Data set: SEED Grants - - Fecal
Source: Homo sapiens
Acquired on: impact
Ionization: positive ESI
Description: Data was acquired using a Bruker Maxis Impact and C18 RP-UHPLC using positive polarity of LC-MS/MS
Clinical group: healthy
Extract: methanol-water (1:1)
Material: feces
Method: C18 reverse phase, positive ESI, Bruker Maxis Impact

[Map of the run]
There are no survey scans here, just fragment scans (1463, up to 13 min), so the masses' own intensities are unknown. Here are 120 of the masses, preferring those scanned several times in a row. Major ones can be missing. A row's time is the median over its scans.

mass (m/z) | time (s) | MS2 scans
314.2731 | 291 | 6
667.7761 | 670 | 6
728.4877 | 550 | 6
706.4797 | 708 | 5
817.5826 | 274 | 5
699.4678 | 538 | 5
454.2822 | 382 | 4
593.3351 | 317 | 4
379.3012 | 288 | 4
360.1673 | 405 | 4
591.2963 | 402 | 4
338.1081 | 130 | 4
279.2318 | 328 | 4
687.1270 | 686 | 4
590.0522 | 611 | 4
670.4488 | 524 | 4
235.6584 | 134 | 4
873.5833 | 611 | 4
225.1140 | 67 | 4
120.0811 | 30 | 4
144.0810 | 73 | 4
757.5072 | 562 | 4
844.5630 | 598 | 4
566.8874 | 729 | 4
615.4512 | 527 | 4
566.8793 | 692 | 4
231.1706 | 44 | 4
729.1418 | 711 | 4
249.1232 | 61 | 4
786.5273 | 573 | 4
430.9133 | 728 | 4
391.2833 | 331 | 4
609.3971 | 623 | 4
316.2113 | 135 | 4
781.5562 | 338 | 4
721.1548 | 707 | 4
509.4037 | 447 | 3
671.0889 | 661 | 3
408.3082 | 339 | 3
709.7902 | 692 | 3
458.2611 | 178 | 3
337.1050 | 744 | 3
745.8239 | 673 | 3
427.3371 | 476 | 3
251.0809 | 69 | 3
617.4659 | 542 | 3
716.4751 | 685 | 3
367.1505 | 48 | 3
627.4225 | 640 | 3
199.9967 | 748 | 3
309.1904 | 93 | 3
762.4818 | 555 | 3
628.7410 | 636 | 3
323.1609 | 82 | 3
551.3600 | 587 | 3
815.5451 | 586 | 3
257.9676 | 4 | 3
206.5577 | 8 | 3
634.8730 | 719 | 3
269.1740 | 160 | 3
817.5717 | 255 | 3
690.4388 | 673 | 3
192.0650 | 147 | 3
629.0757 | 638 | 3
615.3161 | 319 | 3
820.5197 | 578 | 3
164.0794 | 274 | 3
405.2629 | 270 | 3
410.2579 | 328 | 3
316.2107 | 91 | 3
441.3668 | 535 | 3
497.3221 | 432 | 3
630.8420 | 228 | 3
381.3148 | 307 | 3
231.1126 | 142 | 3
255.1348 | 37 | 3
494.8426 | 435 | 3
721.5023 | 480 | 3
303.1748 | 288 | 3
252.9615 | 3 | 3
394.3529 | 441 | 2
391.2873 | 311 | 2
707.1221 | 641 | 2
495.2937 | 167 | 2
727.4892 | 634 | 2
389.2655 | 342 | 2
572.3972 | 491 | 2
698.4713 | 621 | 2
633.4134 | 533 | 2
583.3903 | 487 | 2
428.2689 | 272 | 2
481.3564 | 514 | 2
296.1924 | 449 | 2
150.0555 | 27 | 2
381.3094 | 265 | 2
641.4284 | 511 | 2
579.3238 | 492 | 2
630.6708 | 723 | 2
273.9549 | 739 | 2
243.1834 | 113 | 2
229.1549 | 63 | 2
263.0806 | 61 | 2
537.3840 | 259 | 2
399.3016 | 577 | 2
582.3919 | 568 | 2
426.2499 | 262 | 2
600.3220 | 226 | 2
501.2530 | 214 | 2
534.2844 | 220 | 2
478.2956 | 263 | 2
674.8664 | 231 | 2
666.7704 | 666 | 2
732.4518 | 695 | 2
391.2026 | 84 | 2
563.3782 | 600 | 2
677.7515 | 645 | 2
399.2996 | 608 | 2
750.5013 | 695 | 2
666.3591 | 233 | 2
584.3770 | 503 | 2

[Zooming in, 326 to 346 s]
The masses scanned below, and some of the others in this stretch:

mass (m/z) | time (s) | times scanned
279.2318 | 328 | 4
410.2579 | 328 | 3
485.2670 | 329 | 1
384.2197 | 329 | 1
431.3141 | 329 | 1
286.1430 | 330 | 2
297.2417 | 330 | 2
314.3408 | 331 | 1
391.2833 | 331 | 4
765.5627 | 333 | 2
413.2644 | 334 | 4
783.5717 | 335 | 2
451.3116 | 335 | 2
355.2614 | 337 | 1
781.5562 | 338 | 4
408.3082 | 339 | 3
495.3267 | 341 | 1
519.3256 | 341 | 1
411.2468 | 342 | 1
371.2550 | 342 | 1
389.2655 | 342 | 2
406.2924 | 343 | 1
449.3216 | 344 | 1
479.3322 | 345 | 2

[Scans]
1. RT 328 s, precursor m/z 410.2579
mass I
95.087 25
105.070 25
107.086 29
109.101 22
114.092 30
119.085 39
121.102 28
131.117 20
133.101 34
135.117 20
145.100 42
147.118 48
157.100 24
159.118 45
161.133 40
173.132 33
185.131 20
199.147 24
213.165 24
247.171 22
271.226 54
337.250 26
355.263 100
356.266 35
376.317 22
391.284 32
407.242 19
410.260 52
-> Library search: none. No confident formula. Fragments with one fitting formula: 95.087 C7H11+.

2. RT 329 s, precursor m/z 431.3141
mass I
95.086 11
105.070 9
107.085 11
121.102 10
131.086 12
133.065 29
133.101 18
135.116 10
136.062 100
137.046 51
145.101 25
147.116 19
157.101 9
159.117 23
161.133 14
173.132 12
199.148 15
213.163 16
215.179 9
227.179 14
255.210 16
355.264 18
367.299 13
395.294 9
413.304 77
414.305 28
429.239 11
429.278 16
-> Ion formula C27H43O4+; adduct and structure open. (p = 0.99).
Annotated peaks: 95.086 C7H11+ | 105.070 C8H9+ | 107.085 C8H11+ | 121.102 C9H13+ | 131.086 C10H11+ | 133.065 C9H9O+ | 133.101 C10H13+ | 135.116 C10H15+ | 145.101 C11H13+ | 147.116 C11H15+ | 157.101 C12H13+ | 159.117 C12H15+ | 161.133 C12H17+ | 173.132 C13H17+ | 199.148 C15H19+ | 213.163 C16H21+ | 215.179 C16H23+ | 227.179 C17H23+ | 255.210 C19H27+ | 355.264 C24H35O2+ | 367.299 C26H39O+ | 395.294 C27H39O2+ | 413.304 C27H41O3+

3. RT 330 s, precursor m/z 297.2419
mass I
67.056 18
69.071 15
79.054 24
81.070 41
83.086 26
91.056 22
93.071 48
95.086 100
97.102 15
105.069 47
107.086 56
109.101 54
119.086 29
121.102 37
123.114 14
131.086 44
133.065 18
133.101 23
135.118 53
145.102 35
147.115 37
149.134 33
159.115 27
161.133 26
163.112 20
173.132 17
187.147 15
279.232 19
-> Ion formula C18H33O3+; adduct and structure open. (p = 1.00).
Annotated peaks: 67.056 C5H7+ | 69.071 C5H9+ | 79.054 C6H7+ | 81.070 C6H9+ | 83.086 C6H11+ | 91.056 C7H7+ | 93.071 C7H9+ | 95.086 C7H11+ | 97.102 C7H13+ | 105.069 C8H9+ | 107.086 C8H11+ | 109.101 C8H13+ | 119.086 C9H11+ | 121.102 C9H13+ | 131.086 C10H11+ | 133.065 C9H9O+ | 133.101 C10H13+ | 135.118 C10H15+ | 145.102 C11H13+ | 149.134 C11H17+ | 161.133 C12H17+ | 163.112 C11H15O+ | 279.232 C18H31O2+

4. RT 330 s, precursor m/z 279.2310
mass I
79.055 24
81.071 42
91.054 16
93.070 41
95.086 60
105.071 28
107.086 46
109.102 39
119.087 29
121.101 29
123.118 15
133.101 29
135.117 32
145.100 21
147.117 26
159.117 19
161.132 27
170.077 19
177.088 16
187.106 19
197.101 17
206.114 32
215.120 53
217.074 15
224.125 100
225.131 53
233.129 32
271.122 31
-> Ion formula C18H31O2+; adduct and structure open.

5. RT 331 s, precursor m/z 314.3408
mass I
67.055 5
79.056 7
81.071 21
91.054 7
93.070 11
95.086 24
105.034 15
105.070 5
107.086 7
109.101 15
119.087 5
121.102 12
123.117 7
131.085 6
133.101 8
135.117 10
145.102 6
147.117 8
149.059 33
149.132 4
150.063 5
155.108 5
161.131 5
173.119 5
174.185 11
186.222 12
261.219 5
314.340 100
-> Ion formula probably C20H44NO+. A better scan would help confirm this.

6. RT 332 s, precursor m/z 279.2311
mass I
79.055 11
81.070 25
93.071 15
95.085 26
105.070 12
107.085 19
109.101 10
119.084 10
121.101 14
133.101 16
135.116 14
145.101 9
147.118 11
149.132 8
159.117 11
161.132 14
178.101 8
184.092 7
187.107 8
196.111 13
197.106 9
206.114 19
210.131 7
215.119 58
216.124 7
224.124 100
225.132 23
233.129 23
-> Ion formula probably C18H31O2+. Some main peaks are unassigned, so the spectrum may be mixed.

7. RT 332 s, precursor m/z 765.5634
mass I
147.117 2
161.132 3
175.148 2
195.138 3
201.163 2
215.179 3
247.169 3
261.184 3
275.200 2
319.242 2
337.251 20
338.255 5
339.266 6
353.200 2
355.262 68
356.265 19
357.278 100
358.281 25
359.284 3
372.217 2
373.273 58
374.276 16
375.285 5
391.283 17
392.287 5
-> Ion formula probably C48H77O7+. (p = 0.76).
Annotated peaks: 337.251 C24H33O+ | 339.266 C24H35O+ | 355.262 C24H35O2+ | 357.278 C24H37O2+ | 373.273 C24H37O3+ | 391.283 C24H39O4+

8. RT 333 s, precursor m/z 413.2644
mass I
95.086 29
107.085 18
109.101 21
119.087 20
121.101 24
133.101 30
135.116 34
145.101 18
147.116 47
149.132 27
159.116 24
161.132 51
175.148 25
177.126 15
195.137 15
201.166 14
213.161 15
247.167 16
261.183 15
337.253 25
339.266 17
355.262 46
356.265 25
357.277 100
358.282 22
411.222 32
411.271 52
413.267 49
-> Ion C24H38NaO4+, likely [M+Na]+ of C24H38O4; structure open. A better scan would help confirm this. (p = 0.88).
Annotated peaks: 95.086 C7H11+ | 119.087 C9H11+ | 121.101 C9H13+ | 145.101 C11H13+ | 201.166 C15H21+ | 247.167 C14H24NaO2+ | 261.183 C15H26NaO2+ | 339.266 C22H36NaO+ | 413.267 C24H38NaO4+ (precursor)

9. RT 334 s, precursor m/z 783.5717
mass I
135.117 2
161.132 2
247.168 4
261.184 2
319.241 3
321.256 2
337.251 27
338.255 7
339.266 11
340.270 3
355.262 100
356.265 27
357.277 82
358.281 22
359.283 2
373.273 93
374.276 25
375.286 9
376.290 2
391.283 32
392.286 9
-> Ion formula probably C48H77O8+. The selected precursor is its M+2 isotope peak. (p = 0.88)

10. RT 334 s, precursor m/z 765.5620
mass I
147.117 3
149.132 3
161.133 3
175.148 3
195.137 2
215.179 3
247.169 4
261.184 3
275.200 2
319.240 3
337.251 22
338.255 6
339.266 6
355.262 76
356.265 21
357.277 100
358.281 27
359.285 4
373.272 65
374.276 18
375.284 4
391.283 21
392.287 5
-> Ion formula probably C48H77O7+. (p = 0.76).
Annotated peaks: 337.251 C24H33O+ | 339.266 C24H35O+ | 355.262 C24H35O2+ | 357.277 C24H37O2+ | 373.272 C24H37O3+ | 391.283 C24H39O4+

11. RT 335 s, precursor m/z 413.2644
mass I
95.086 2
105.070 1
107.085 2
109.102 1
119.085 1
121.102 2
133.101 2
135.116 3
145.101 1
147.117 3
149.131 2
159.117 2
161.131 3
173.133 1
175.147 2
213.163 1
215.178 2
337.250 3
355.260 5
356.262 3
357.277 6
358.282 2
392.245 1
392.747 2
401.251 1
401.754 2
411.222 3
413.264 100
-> Ion C24H38NaO4+, likely [M+Na]+ of C24H38O4; structure open. (p = 0.91).
Annotated peaks: 95.086 C7H11+ | 105.070 C8H9+ | 107.085 C8H11+ | 109.102 C8H13+ | 121.102 C9H13+ | 145.101 C11H13+ | 159.117 C12H15+ | 413.264 C24H38NaO4+ (precursor)

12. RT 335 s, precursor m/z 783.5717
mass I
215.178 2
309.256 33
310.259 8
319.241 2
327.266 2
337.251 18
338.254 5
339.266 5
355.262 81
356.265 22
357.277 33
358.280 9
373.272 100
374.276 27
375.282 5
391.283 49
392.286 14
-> Ion formula probably C48H77O8+. The selected precursor is its M+2 isotope peak. (p = 0.81)

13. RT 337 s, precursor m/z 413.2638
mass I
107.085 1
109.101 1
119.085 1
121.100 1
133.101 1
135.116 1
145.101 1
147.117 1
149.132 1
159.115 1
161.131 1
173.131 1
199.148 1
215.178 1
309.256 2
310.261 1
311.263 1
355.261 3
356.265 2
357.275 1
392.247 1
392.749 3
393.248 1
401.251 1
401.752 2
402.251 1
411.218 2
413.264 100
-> Ion C24H38NaO4+, likely [M+Na]+ of C24H38O4; structure open. A better scan would help confirm this. (p = 0.71).
Annotated peaks: 107.085 C8H11+ | 109.101 C8H13+ | 145.101 C11H13+ | 357.275 C22H38NaO2+ | 413.264 C24H38NaO4+ (precursor)
Possible structures for C24H38O4 [M+Na]+ (probability): 12-Ketolithocholic acid, CC(CCC(=O)O)C1CCC2C3CCC4CC(O)CCC4(C)C3CC(=O)C12C: 0.18 | Apocholic acid, CC(CCC(=O)O)C1CCC2=C3CCC4CC(O)CCC4(C)C3CC(O)C21C: 0.12 | 3beta,6beta-Dihydroxychol-4-en-24-oic Acid, CC(CCC(=O)O)C1CCC2C3CC(O)C4=CC(O)CCC4(C)C3CCC12C: 0.09 | CC(CCC(=O)O)C1CCC2C3CC(=O)C4CC(O)CCC4(C)C3CCC12C: 0.04 | 3beta-Hydroxy-11-oxo-5beta-cholan-24-oic Acid, CC(CCC(=O)O)C1CCC2C3CCC4CC(O)CCC4(C)C3C(=O)CC12C: 0.03 | other: 0.54

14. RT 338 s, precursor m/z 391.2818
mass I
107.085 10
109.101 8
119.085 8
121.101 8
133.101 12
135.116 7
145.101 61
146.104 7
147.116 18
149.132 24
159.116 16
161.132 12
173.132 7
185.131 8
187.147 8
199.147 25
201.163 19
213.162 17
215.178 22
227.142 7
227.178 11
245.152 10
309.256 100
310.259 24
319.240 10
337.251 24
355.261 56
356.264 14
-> Elutes with scan 8, and together they fit one molecule, C24H38O4, as [M+Na]+ there and [M+H]+ here. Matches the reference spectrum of 12-Ketolithocholic acid. Formula C24H38O4, ion [M+H]+, structure CC(CCC(=O)O)C1CCC2C3CCC4CC(O)CCC4(C)C3CC(=O)C12C.
Annotated peaks: 107.085 C8H11+ | 109.101 C8H13+ | 119.085 C9H11+ | 121.101 C9H13+ | 133.101 C10H13+ | 135.116 C10H15+ | 145.101 C11H13+ | 147.116 C11H15+ | 149.132 C11H17+ | 159.116 C12H15+ | 161.132 C12H17+ | 173.132 C13H17+ | 185.131 C14H17+ | 187.147 C14H19+ | 199.147 C15H19+ | 201.163 C15H21+ | 213.162 C16H21+ | 215.178 C16H23+ | 227.178 C17H23+ | 245.152 C16H21O2+ | 309.256 C23H33+ | 319.240 C24H31+ | 337.251 C24H33O+ | 355.261 C24H35O2+

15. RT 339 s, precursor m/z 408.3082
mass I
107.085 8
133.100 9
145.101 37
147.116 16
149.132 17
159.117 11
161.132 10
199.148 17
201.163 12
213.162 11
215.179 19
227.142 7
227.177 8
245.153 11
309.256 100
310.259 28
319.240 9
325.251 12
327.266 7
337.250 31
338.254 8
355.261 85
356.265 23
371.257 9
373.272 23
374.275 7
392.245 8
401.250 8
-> Ion formula probably C24H42NO4+. Another ion of the same compound would help confirm this. (p = 0.71).
Annotated peaks: 107.085 C8H11+ | 133.100 C10H13+ | 145.101 C11H13+ | 147.116 C11H15+ | 149.132 C11H17+ | 159.117 C12H15+ | 161.132 C12H17+ | 199.148 C15H19+ | 201.163 C15H21+ | 213.162 C16H21+ | 215.179 C16H23+ | 309.256 C23H33+ | 319.240 C24H31+ | 325.251 C23H33O+ | 327.266 C23H35O+ | 337.250 C24H33O+ | 355.261 C24H35O2+ | 373.272 C24H37O3+

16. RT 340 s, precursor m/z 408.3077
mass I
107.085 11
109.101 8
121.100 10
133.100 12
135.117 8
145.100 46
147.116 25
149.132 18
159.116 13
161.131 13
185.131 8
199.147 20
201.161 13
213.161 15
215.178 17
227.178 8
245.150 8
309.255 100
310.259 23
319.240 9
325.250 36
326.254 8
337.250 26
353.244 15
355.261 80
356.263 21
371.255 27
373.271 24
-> Ion formula probably C24H42NO4+. Another ion of the same compound would help confirm this. (p = 0.78).
Annotated peaks: 107.085 C8H11+ | 109.101 C8H13+ | 121.100 C9H13+ | 133.100 C10H13+ | 135.117 C10H15+ | 145.100 C11H13+ | 147.116 C11H15+ | 149.132 C11H17+ | 159.116 C12H15+ | 161.131 C12H17+ | 185.131 C14H17+ | 199.147 C15H19+ | 319.240 C24H31+ | 337.250 C24H33O+ | 355.261 C24H35O2+ | 373.271 C24H37O3+

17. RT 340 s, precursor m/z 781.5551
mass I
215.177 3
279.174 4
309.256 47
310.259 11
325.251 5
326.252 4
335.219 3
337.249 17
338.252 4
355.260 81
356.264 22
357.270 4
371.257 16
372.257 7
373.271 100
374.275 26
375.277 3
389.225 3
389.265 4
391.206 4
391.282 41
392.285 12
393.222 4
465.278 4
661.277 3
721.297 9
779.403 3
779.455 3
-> Comes out with scan 8, and together they fit one molecule, C24H38O4, as [M+Na]+ there and [2M+H]+ here. So this ion is probably C48H77O8+.
Annotated peaks: 279.174 C20H23O+ | 309.256 C23H33+ | 325.251 C23H33O+ | 355.260 C24H35O2+ | 371.257 C24H35O3+ | 373.271 C24H37O3+ | 391.206 C29H27O+ | 391.282 C24H39O4+

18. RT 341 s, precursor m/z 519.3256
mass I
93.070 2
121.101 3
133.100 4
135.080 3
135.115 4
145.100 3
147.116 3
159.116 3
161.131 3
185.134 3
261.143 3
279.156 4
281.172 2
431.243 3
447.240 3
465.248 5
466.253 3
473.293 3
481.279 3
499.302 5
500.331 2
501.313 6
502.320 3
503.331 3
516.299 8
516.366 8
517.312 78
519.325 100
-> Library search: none. Ranked ion formulas (unconfirmed): C32H43N2O4+ 0.24; C29H47N2O4S+ 0.11.

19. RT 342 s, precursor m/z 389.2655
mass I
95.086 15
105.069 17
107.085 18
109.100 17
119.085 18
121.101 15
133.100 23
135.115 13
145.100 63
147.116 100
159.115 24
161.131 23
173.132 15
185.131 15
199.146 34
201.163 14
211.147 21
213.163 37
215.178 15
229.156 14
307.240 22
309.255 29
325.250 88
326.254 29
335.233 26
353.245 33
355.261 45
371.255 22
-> Ion formula C24H37O4+; adduct and structure open. (p = 0.96). Likely class: Steroids and steroid derivatives. A better scan would help confirm this.
Annotated peaks: 95.086 C7H11+ | 105.069 C8H9+ | 107.085 C8H11+ | 109.100 C8H13+ | 119.085 C9H11+ | 121.101 C9H13+ | 133.100 C10H13+ | 145.100 C11H13+ | 147.116 C11H15+ | 161.131 C12H17+ | 173.132 C13H17+ | 201.163 C15H21+ | 211.147 C16H19+ | 213.163 C16H21+ | 215.178 C16H23+ | 307.240 C23H31+ | 325.250 C23H33O+ | 371.255 C24H35O3+

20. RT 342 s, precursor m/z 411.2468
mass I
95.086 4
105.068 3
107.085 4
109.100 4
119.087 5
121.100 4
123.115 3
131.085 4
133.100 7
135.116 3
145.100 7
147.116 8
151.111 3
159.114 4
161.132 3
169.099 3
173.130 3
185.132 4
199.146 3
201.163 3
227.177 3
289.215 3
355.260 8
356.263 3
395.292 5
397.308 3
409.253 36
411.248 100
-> Ion C24H36NaO4+, likely [M+Na]+ of C24H36O4; structure open. (p = 0.89). Likely class: Steroids and steroid derivatives. A better scan would help confirm this.
Annotated peaks: 95.086 C7H11+ | 119.087 C9H11+ | 411.248 C24H36NaO4+ (precursor)
Possible structures for C24H36O4 [M+Na]+ (probability): 3,12-Diketocholanic acid, CC(CCC(=O)O)C1CCC2C3CCC4CC(=O)CCC4(C)C3CC(=O)C12C: 0.33 | 3,7-Diketocholanic acid, CC(CCC(=O)O)C1CCC2C3C(=O)CC4CC(=O)CCC4(C)C3CCC12C: 0.04 | other: 0.63

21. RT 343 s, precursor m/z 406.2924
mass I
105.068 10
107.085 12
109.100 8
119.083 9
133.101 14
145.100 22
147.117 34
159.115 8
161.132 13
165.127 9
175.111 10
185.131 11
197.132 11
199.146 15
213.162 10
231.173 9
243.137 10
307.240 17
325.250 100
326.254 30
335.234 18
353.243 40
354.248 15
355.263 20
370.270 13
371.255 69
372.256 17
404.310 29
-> Comes out with scan 20, and the two masses fit one molecule, C24H36O4, as [M+Na]+ there and [M+NH4]+ here. The ion is then C24H40NO4+.
Annotated peaks: 105.068 C8H9+ | 107.085 C8H11+ | 109.100 C8H13+ | 133.101 C10H13+ | 145.100 C11H13+ | 147.117 C11H15+ | 161.132 C12H17+ | 165.127 C11H17O+ | 175.111 C12H15O+ | 197.132 C15H17+ | 213.162 C16H21+ | 231.173 C16H23O+ | 307.240 C23H31+ | 325.250 C23H33O+ | 371.255 C24H35O3+
Possible structures for C24H36O4 [M+NH4]+ (probability): 3,12-Diketocholanic acid, CC(CCC(=O)O)C1CCC2C3CCC4CC(=O)CCC4(C)C3CC(=O)C12C: 0.45 | 3,7-Diketocholanic acid, CC(CCC(=O)O)C1CCC2C3C(=O)CC4CC(=O)CCC4(C)C3CCC12C: 0.07 | other: 0.48

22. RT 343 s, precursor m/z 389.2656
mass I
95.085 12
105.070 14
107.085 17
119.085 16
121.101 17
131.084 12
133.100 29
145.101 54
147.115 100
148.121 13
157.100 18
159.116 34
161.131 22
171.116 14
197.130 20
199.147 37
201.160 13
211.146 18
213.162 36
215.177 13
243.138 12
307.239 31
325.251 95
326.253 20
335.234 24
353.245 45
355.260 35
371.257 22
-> Elutes with scan 20, and the two masses fit one molecule, C24H36O4, as [M+Na]+ there and [M+H]+ here. So this ion is probably C24H37O4+.
Annotated peaks: 95.085 C7H11+ | 105.070 C8H9+ | 107.085 C8H11+ | 119.085 C9H11+ | 121.101 C9H13+ | 133.100 C10H13+ | 145.101 C11H13+ | 157.100 C12H13+ | 159.116 C12H15+ | 171.116 C13H15+ | 199.147 C15H19+ | 243.138 C16H19O2+ | 325.251 C23H33O+ | 371.257 C24H35O3+

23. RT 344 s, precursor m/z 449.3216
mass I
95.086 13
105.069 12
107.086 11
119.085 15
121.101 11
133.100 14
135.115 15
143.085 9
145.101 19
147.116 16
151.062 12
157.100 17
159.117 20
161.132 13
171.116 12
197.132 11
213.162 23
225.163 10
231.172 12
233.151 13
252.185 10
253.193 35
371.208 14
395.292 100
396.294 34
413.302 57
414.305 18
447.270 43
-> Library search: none. No confident formula. Neutral losses: 2 H2O to 413.302, 3 H2O to 395.292.

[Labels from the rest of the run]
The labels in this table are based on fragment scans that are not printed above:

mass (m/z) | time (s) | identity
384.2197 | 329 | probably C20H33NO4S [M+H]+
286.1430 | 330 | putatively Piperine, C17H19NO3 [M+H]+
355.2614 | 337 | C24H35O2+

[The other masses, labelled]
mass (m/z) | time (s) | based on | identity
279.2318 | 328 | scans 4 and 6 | probably C18H31O2+
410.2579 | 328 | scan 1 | no label
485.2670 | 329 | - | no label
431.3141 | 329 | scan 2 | C27H43O4+
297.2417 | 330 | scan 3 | C18H33O3+
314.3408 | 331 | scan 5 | tentatively C20H44NO+
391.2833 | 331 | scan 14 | putatively 12-Ketolithocholic acid, C24H38O4 [M+H]+
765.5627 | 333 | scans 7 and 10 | tentatively C48H77O7+
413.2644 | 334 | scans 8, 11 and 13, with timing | probably [M+Na]+ of the molecule that gives 391.2833 (putatively 12-Ketolithocholic acid)
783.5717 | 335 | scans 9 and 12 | perhaps an isotope peak of C48H77O8+
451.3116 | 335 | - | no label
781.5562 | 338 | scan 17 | C48H77O8+
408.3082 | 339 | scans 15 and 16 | tentatively C24H42NO4+
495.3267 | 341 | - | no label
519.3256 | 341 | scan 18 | no label
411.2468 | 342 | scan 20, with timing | probably [M+Na]+ of the molecule that gives 406.2924 (C24H36O4)
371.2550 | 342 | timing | probably [M+H-H2O]+ of the molecule that gives 406.2924 (C24H36O4)
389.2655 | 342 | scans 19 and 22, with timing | probably [M+H]+ of the molecule that gives 406.2924 (C24H36O4)
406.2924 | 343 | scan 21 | probably C24H36O4 [M+NH4]+
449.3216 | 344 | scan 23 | no label
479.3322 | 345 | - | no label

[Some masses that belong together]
- At 331 s, 2 masses probably come from one molecule, putatively 12-Ketolithocholic acid (C24H38O4): 391.2833 [M+H]+ and 413.2644 [M+Na]+.
- At 343 s, 4 masses probably come from one molecule, C24H36O4: 406.2924 [M+NH4]+, 389.2655 [M+H]+, 411.2468 [M+Na]+ and 371.2550 [M+H-H2O]+.